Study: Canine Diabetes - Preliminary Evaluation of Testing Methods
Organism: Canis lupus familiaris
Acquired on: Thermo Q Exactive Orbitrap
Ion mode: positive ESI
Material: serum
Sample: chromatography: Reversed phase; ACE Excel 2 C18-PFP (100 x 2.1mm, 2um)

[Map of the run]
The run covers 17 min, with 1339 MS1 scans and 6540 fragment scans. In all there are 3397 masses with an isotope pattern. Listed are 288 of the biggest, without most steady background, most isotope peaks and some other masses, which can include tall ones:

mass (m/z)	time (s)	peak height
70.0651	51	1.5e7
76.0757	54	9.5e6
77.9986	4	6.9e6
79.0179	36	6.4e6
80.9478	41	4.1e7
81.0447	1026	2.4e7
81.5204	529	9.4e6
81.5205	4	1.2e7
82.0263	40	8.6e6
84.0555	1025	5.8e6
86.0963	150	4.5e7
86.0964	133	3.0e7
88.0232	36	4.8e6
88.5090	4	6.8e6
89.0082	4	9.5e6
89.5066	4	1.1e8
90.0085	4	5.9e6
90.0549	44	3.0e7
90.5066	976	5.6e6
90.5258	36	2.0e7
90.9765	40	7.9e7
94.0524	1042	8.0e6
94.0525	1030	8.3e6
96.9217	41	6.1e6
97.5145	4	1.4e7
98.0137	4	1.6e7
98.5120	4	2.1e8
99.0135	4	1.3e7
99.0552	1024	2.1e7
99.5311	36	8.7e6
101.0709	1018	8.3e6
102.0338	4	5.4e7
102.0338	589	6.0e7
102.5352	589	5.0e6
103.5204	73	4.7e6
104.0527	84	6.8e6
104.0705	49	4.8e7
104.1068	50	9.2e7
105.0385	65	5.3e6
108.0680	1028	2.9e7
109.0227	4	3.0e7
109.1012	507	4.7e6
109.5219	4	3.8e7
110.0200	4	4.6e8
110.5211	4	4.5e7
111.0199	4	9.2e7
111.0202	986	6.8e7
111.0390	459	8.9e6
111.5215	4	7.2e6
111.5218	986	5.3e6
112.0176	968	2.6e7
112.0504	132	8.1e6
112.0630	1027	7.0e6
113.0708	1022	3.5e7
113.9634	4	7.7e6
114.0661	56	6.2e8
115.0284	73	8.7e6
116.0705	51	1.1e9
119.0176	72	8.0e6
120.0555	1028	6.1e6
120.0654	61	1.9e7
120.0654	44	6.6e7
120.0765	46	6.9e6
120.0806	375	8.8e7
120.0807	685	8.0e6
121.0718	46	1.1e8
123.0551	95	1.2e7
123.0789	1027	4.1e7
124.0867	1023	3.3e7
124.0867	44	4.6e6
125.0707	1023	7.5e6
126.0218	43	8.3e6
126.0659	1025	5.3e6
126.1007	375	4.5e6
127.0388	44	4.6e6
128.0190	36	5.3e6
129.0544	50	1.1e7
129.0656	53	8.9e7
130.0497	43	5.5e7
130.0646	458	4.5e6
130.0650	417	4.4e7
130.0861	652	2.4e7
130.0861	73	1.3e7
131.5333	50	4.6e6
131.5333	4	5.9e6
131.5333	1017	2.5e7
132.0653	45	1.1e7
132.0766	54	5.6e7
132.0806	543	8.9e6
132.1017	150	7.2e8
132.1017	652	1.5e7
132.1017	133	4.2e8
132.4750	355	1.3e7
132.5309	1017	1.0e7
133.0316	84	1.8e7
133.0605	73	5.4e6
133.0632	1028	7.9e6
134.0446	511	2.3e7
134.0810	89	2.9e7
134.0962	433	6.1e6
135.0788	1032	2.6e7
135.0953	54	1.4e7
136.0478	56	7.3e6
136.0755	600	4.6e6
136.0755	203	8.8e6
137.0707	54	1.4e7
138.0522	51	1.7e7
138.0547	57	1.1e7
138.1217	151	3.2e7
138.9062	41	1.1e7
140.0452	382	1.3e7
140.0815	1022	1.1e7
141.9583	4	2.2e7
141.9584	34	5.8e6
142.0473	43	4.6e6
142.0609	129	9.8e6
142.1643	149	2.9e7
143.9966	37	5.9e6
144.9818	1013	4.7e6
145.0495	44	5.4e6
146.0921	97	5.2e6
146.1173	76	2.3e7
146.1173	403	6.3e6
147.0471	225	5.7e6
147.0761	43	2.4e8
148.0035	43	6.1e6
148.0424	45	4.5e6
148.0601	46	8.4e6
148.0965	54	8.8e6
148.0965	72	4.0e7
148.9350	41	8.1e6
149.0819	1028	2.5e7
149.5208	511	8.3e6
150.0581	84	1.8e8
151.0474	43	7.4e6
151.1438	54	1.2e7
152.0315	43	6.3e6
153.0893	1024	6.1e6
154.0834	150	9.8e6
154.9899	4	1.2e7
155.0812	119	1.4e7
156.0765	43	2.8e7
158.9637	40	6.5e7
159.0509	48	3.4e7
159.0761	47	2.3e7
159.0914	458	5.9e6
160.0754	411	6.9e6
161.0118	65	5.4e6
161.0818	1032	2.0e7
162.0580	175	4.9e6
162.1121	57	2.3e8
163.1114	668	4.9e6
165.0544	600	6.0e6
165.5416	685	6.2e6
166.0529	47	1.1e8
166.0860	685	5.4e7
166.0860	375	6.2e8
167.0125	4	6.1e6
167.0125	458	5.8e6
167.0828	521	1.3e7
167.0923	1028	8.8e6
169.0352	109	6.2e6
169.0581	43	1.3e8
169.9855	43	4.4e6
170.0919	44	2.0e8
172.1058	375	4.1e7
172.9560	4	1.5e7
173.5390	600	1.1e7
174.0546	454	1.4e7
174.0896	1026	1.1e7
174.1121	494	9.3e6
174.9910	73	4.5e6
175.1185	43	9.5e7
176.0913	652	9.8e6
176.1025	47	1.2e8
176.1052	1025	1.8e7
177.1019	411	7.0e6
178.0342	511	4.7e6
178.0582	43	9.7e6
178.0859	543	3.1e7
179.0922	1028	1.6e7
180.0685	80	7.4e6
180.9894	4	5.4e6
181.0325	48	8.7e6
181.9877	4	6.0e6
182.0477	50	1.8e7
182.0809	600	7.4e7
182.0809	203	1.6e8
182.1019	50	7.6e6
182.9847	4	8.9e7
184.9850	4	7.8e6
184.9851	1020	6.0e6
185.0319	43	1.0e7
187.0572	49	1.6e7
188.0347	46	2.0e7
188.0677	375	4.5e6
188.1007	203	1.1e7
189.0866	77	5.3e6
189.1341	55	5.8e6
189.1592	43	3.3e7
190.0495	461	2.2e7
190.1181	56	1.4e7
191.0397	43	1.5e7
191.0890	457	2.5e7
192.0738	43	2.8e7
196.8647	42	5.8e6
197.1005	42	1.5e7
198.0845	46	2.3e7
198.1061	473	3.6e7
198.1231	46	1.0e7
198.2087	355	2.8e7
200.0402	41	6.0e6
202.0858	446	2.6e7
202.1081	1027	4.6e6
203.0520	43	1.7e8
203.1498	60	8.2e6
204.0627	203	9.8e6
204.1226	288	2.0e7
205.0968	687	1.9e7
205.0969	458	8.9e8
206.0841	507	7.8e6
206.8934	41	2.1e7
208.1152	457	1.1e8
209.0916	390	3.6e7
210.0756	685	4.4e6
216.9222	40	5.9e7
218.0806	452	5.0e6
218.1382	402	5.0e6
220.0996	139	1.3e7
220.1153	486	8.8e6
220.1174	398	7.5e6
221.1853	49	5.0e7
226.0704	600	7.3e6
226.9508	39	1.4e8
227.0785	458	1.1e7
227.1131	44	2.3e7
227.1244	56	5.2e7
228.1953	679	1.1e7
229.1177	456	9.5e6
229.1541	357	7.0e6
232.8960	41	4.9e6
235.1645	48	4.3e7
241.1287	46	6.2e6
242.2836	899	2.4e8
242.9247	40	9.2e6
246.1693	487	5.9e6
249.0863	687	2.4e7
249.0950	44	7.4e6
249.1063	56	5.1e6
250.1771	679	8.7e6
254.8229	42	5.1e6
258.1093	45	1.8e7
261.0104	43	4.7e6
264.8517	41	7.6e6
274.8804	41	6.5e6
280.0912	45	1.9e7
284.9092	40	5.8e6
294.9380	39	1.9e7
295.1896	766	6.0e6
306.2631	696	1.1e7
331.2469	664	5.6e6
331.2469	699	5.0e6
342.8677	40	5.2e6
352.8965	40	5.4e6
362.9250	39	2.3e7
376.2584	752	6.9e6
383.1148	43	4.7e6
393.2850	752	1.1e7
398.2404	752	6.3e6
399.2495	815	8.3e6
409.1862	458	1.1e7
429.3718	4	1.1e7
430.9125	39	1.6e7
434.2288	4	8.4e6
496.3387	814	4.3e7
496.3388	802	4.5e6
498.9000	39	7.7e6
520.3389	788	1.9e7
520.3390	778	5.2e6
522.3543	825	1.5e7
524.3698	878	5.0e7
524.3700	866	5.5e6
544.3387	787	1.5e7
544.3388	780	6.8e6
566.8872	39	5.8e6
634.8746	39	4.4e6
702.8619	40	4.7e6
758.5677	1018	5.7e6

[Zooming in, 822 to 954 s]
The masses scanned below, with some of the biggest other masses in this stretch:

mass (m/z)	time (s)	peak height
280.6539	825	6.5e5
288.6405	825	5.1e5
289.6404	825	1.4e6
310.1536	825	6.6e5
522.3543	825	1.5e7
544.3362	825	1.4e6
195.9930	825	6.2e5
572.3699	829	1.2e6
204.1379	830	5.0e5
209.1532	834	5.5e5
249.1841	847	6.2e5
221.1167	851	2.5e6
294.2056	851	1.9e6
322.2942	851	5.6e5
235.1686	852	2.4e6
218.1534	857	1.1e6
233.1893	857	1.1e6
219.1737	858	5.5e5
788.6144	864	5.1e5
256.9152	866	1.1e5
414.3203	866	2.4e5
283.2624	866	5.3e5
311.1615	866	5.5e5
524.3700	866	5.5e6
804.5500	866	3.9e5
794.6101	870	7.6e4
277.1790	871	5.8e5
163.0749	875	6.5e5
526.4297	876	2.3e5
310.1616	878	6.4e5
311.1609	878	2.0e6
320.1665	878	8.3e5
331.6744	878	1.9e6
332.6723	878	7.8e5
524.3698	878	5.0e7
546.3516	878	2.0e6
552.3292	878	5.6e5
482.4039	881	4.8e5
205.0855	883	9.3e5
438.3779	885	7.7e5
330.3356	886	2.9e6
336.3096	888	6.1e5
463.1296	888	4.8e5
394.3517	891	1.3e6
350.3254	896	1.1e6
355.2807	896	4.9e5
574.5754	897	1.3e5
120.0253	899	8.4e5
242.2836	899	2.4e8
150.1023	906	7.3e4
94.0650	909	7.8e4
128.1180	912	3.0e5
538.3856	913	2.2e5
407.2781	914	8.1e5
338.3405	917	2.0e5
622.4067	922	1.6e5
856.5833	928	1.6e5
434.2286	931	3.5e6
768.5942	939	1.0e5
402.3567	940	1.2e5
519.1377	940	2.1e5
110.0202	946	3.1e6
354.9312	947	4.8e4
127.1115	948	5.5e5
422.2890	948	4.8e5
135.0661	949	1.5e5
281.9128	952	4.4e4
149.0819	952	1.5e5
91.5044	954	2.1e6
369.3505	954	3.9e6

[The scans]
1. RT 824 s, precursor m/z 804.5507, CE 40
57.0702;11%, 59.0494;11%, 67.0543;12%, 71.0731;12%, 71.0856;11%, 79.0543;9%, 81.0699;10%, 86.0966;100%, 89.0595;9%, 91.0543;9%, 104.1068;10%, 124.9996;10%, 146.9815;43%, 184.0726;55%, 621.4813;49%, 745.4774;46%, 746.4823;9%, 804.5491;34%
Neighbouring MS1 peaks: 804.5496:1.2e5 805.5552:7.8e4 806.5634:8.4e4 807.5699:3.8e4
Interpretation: Likely formula C44H80NO8P ([M+Na]+, ion C44H80NNaO8P+). Estimated probability 0.90. Likely class: Glycerophospholipids. This scan alone may not settle the call.
Assigned peaks:
- m/z 804.5491 C44H80NNaO8P+ (precursor)
- m/z 745.4774 C41H71NaO8P+ (C3H9N lost)
- m/z 146.9815 C2H5NaO4P+
- m/z 104.1068 C5H14NO+
- m/z 91.0543 C7H7+
- m/z 86.0966 C5H12N+
- m/z 81.0699 C6H9+
- m/z 79.0543 C6H7+
- m/z 71.0856 C5H11+
- m/z 67.0543 C5H7+
- m/z 59.0494 C3H7O+
- m/z 57.0702 C4H9+

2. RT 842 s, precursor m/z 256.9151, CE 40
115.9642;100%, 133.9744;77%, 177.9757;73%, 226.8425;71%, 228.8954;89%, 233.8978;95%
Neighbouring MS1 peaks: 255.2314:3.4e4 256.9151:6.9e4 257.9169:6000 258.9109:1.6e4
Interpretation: Likely inorganic or metal-containing ion. Estimated probability 0.65.

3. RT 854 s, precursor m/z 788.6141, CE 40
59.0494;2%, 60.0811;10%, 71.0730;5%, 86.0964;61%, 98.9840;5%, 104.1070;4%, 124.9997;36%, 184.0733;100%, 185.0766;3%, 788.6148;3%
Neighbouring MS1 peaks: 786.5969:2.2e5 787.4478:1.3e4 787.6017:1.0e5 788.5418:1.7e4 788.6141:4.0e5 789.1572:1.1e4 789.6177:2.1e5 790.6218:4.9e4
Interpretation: Lipid: PC 36:1 (C44H86NO8P, [M+H]+).
Assigned peaks:
- m/z 788.6148 C44H87NO8P+ (precursor)
- m/z 184.0733 C5H15NO4P+
- m/z 124.9997 C2H6O4P+
- m/z 98.9840 H4O4P+
- m/z 86.0964 C5H12N+
- m/z 60.0811 C3H10N+

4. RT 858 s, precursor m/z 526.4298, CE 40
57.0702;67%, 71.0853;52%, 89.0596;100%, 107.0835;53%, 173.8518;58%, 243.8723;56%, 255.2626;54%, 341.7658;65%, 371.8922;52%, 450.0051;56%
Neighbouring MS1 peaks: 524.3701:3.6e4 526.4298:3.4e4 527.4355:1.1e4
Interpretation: Composition C27H60NO8+; not identified further. This scan alone may not settle the call. Much of the strong signal is not assigned to this ion.

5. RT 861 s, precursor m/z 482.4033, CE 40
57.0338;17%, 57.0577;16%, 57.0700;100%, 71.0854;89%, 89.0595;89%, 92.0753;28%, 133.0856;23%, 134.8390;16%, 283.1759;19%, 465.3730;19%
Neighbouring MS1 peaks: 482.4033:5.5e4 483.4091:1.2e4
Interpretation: Likely formula C25H52O7 ([M+NH4]+, ion C25H56NO7+). Estimated probability 0.94. Likely class: Organooxygen compounds.
Assigned peaks:
- m/z 283.1759 C12H27O7+
- m/z 71.0854 C5H11+
- m/z 57.0700 C4H9+
- m/z 57.0338 C3H5O+

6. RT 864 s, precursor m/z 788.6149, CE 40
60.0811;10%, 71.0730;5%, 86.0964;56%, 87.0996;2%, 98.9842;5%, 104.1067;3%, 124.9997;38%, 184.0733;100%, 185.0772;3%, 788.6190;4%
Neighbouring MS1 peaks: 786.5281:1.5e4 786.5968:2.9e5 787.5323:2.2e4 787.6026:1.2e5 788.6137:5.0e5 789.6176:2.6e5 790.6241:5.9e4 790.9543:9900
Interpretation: Fragments are those of a phosphatidylcholine. Mass fits PC 36:1, C44H86NO8P, as [M+H]+. Sum composition; the individual chains are not resolved.
Assigned peaks:
- m/z 788.6190 C44H87NO8P+ (precursor)
- m/z 184.0733 C5H15NO4P+
- m/z 124.9997 C2H6O4P+
- m/z 98.9842 H4O4P+
- m/z 86.0964 C5H12N+
- m/z 60.0811 C3H10N+

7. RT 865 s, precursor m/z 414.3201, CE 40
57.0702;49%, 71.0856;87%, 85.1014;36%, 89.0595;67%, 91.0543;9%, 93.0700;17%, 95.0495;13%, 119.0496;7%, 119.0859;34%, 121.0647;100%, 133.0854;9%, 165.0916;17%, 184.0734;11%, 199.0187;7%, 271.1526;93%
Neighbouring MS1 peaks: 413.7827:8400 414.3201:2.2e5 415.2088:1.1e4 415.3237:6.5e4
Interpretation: Tentatively nonoxynol 4, CCCCCCCCCc1ccc(OCCOCCOCCOCCO)cc1 or a related isomer (C23H40O5, [M+NH4]+). Estimated probability 0.51.
Assigned peaks:
- m/z 165.0916 C10H13O2+
- m/z 121.0647 C8H9O+
- m/z 119.0859 C9H11+
- m/z 119.0496 C8H7O+
- m/z 95.0495 C6H7O+
- m/z 93.0700 C7H9+
- m/z 91.0543 C7H7+
- m/z 85.1014 C6H13+
- m/z 71.0856 C5H11+
- m/z 57.0702 C4H9+

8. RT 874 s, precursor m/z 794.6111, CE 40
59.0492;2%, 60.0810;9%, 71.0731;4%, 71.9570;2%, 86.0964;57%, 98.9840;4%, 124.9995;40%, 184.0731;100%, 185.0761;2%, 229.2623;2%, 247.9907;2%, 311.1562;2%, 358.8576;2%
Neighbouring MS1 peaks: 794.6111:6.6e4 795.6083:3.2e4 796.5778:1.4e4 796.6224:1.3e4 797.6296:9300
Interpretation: Not annotated.

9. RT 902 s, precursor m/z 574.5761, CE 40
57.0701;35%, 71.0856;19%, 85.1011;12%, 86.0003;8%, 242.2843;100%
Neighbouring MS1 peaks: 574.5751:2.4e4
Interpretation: Unknown.

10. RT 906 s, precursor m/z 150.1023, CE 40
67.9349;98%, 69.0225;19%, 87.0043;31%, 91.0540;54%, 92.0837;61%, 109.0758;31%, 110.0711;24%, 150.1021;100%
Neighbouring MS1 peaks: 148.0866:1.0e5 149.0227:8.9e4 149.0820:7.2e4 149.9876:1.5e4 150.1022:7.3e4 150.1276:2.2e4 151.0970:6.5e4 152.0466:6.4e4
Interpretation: Best ion formula, uncertain: C8H12N3+.

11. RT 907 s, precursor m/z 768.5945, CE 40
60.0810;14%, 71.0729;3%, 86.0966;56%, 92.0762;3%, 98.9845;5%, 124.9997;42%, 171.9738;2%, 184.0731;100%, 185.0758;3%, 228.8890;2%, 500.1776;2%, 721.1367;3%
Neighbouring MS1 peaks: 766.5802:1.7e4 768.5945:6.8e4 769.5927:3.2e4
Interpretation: Unassigned.

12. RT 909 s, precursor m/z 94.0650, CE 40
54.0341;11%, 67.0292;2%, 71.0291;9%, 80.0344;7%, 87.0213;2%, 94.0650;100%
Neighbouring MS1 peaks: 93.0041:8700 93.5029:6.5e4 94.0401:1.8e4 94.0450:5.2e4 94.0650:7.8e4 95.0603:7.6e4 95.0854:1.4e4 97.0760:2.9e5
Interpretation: Composition C6H8N+; not identified further. This scan alone may not settle the call. The spectrum may be mixed.

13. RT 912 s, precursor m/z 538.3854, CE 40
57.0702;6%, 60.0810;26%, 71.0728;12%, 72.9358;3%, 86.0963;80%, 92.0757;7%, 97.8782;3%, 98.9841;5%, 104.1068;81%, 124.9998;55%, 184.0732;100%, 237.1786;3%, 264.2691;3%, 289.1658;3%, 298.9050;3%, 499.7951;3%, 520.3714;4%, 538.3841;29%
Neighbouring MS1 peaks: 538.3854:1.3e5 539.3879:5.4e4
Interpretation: Lipid: LPC 19:0 (C27H56NO7P, [M+H]+). Branching and the place of the chain on the backbone are not determined.
Assigned peaks:
- m/z 538.3841 C27H57NO7P+ (precursor)
- m/z 184.0732 C5H15NO4P+
- m/z 124.9998 C2H6O4P+
- m/z 104.1068 C5H14NO+
- m/z 98.9841 H4O4P+
- m/z 86.0963 C5H12N+
- m/z 60.0810 C3H10N+
- m/z 57.0702 C4H9+

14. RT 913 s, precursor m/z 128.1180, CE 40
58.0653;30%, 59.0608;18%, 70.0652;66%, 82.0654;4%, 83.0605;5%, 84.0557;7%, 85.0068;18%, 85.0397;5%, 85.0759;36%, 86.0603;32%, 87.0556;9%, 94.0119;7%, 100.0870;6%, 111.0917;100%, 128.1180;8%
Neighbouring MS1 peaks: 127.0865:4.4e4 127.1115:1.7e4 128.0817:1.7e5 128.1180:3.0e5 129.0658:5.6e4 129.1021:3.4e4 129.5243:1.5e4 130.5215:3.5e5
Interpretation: Likely formula C6H13N3 ([M+H]+, ion C6H14N3+). Estimated probability 0.89.
Ranked candidates for C6H13N3 [M+H]+:
- 2-(2-methyl-4,5-dihydroimidazol-1-yl)ethanamine, CC1=NCCN1CCN: 0.23
- (2-methyl-1,4,5,6-tetrahydropyrimidin-6-yl)methanamine, CC1=NCCC(CN)N1: 0.06
- 2,6-dimethyl-1,4,5,6-tetrahydropyrimidin-4-amine, CC1=NC(N)CC(C)N1: 0.04
- not listed: 0.67
Assigned peaks:
- m/z 128.1180 C6H14N3+ (precursor)
- m/z 111.0917 C6H11N2+ (NH3 lost)
- m/z 100.0870 C4H10N3+ (C2H4 lost)
- m/z 85.0759 C4H9N2+ (C2H5N lost)
- m/z 84.0557 C3H6N3+ (C3H8 lost)
- m/z 83.0605 C4H7N2+ (C2H7N lost)
- m/z 82.0654 C5H8N+ (CH6N2 lost)
- m/z 70.0652 C4H8N+ (C2H6N2 lost)
- m/z 59.0608 C2H7N2+ (C4H7N lost)
- m/z 58.0653 C3H8N+ (C3H6N2 lost)

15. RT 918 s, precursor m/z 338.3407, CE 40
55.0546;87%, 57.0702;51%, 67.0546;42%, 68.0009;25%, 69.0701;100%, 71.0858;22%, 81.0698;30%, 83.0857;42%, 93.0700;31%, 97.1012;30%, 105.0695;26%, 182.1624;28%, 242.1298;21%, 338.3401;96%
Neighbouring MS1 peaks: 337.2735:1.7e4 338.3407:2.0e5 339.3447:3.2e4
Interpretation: Composition C22H44NO+; not identified further. Estimated probability 1.00.
Assigned peaks:
- m/z 338.3401 C22H44NO+ (precursor)
- m/z 105.0695 C8H9+
- m/z 97.1012 C7H13+
- m/z 93.0700 C7H9+
- m/z 83.0857 C6H11+
- m/z 81.0698 C6H9+
- m/z 71.0858 C5H11+
- m/z 69.0701 C5H9+
- m/z 67.0546 C5H7+
- m/z 57.0702 C4H9+
- m/z 55.0546 C4H7+

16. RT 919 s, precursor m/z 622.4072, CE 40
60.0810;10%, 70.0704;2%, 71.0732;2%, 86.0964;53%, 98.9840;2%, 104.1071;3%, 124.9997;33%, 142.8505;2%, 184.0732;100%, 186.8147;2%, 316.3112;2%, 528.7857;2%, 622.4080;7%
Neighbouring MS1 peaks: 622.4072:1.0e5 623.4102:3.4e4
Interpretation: Likely formula C31H61NO9P ([M]+, ion C31H61NO9P+). Estimated probability 0.96. Likely class: Glycerophospholipids.
Assigned peaks:
- m/z 622.4080 C31H61NO9P+ (precursor)
- m/z 184.0732 C5H15NO4P+
- m/z 124.9997 C2H6O4P+
- m/z 86.0964 C5H12N+
- m/z 60.0810 C3H10N+

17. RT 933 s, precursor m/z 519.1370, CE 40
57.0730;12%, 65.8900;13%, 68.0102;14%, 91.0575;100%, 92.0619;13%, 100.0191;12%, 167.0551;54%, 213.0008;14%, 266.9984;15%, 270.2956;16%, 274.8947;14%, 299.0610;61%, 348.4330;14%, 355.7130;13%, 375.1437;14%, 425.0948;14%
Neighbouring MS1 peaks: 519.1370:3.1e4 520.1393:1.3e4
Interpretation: Likely siloxane background ion. This scan alone may not settle the call. Estimated probability 0.93.

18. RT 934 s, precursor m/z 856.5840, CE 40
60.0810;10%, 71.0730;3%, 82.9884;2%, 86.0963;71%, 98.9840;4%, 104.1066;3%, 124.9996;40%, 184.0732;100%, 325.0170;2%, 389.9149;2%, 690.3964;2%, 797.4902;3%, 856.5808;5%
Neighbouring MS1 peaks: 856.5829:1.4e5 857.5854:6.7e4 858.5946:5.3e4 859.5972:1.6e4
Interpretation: [M+H]+ of PC 42:9, C50H82NO8P. Estimated probability 0.98.
Assigned peaks:
- m/z 856.5808 C50H83NO8P+ (precursor)
- m/z 184.0732 C5H15NO4P+
- m/z 124.9996 C2H6O4P+
- m/z 86.0963 C5H12N+
- m/z 60.0810 C3H10N+

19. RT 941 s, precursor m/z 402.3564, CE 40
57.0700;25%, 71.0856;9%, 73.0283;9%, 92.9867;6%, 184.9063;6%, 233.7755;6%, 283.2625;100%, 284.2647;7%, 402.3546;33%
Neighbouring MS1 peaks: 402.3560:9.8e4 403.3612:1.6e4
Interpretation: Composition C23H48NO4+; not identified further. Estimated probability 0.99.
Ranked candidates for C23H48NO4 [M]+:
- 2-hexadecanoyloxyethyl-bis(2-hydroxyethyl)-methylazanium, CCCCCCCCCCCCCCCC(=O)OCC[N+](C)(CCO)CCO: 0.37
- not listed: 0.63
Assigned peaks:
- m/z 402.3546 C23H48NO4+ (precursor)
- m/z 283.2625 C18H35O2+
- m/z 73.0283 C3H5O2+
- m/z 71.0856 C5H11+
- m/z 57.0700 C4H9+

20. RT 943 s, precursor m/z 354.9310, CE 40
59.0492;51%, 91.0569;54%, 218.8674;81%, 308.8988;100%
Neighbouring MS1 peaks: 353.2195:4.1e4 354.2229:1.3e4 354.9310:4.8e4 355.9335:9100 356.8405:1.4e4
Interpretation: Likely inorganic or metal-containing ion. This scan alone may not settle the call. Estimated probability 0.78.

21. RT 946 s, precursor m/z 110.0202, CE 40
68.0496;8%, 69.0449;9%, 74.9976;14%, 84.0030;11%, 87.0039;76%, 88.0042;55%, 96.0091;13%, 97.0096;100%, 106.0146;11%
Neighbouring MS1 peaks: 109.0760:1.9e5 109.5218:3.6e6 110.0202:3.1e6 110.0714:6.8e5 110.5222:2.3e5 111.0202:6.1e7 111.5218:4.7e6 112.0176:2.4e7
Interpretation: No confident match or formula. The spectrum may be mixed.

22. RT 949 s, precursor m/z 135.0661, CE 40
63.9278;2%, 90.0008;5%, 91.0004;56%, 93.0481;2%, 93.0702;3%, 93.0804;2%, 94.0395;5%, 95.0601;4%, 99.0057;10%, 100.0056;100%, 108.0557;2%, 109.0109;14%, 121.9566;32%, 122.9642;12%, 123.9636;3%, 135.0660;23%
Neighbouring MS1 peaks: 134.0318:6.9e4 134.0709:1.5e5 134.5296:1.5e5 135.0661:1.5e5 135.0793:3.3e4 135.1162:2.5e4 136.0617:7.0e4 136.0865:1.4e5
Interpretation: Best ion formula, uncertain: C6H7N4+. This spectrum alone may not be enough to confirm it. Much of the strong signal is not assigned to this ion. The spectrum may be mixed.

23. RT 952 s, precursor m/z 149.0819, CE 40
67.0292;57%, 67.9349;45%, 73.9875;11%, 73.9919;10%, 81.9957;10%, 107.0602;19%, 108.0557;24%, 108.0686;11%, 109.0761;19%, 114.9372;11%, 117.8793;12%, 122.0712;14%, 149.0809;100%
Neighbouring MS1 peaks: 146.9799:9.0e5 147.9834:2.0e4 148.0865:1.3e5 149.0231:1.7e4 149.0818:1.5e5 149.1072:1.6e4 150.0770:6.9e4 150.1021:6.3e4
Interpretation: Composition C7H9N4+; not identified further. Estimated probability 1.00.
Assigned peaks:
- m/z 149.0809 C7H9N4+ (precursor)
- m/z 122.0712 C6H8N3+ (HCN lost)
- m/z 109.0761 C6H9N2+ (CN2 lost)
- m/z 108.0686 C6H8N2+•
- m/z 108.0557 C5H6N3+ (C2H3N lost)
- m/z 107.0602 C6H7N2+ (CH2N2 lost)
- m/z 67.0292 C3H3N2+ (C4H6N2 lost)

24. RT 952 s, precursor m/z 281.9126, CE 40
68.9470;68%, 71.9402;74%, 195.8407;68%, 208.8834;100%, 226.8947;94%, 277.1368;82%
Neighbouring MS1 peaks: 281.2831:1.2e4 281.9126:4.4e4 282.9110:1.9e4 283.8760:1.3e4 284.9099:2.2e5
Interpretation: Likely inorganic or metal-containing ion. Estimated probability 0.65.

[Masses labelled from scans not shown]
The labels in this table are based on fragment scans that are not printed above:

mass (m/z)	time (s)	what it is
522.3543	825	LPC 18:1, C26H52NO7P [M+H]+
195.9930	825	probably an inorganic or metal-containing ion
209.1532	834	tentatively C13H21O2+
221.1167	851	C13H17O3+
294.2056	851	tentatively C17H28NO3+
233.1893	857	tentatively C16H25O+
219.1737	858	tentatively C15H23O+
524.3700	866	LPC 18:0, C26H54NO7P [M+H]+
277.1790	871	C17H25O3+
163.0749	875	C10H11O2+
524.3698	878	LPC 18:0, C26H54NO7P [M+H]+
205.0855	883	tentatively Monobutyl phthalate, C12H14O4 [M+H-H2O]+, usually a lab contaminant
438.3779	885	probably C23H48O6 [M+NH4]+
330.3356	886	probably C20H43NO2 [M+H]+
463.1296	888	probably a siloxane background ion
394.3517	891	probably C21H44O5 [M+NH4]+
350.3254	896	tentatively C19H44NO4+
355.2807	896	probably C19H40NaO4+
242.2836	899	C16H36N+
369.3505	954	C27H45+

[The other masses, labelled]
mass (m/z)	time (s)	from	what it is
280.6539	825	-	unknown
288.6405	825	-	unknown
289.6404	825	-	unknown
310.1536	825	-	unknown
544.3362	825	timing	probably [M+Na]+ of the molecule that gives 522.3543 (LPC 18:1)
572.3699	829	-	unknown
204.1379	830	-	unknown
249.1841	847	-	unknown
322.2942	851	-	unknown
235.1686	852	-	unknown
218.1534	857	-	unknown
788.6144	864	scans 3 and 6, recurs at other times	PC 36:1, C44H86NO8P [M+H]+ (perhaps background, or a peak's tail)
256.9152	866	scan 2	probably an inorganic or metal-containing ion
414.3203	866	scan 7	tentatively nonoxynol 4 or an isomer, C23H40O5 [M+NH4]+, usually a lab contaminant
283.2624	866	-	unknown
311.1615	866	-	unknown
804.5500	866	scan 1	probably C44H80NO8P [M+Na]+
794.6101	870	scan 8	unknown
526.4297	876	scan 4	probably C27H60NO8+ (the spectrum may be mixed)
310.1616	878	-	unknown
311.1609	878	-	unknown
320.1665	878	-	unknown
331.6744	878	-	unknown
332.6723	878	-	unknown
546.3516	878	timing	probably [M+Na]+ of the molecule that gives 524.3698 (LPC 18:0)
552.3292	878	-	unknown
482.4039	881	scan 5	probably C25H52O7 [M+NH4]+
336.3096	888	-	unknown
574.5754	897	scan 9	unknown
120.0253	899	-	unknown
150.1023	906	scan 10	tentatively C8H12N3+
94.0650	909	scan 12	probably C6H8N+ (the spectrum may be mixed)
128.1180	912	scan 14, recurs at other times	probably C6H13N3 [M+H]+ (perhaps background, or a peak's tail)
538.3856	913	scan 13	LPC 19:0, C27H56NO7P [M+H]+
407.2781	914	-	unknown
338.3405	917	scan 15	C22H44NO+
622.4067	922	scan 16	probably C31H61NO9P [M]+
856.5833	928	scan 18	PC 42:9, C50H82NO8P [M+H]+
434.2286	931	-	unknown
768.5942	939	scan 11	unknown
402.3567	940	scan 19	C23H48NO4+
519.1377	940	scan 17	probably a siloxane background ion
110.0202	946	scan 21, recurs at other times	unknown (perhaps background, or a peak's tail)
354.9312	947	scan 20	probably an inorganic or metal-containing ion
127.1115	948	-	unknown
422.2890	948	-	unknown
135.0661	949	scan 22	tentatively C6H7N4+ (the spectrum may be mixed)
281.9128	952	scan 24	probably an inorganic or metal-containing ion
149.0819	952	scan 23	C7H9N4+
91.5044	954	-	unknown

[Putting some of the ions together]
- At 825 s, 2 masses probably come from one molecule, LPC 18:1 (C26H52NO7P): 522.3543 [M+H]+ and 544.3362 [M+Na]+.
- At 878 s, 2 masses probably come from one molecule, LPC 18:0 (C26H54NO7P): 524.3698 [M+H]+ and 546.3516 [M+Na]+.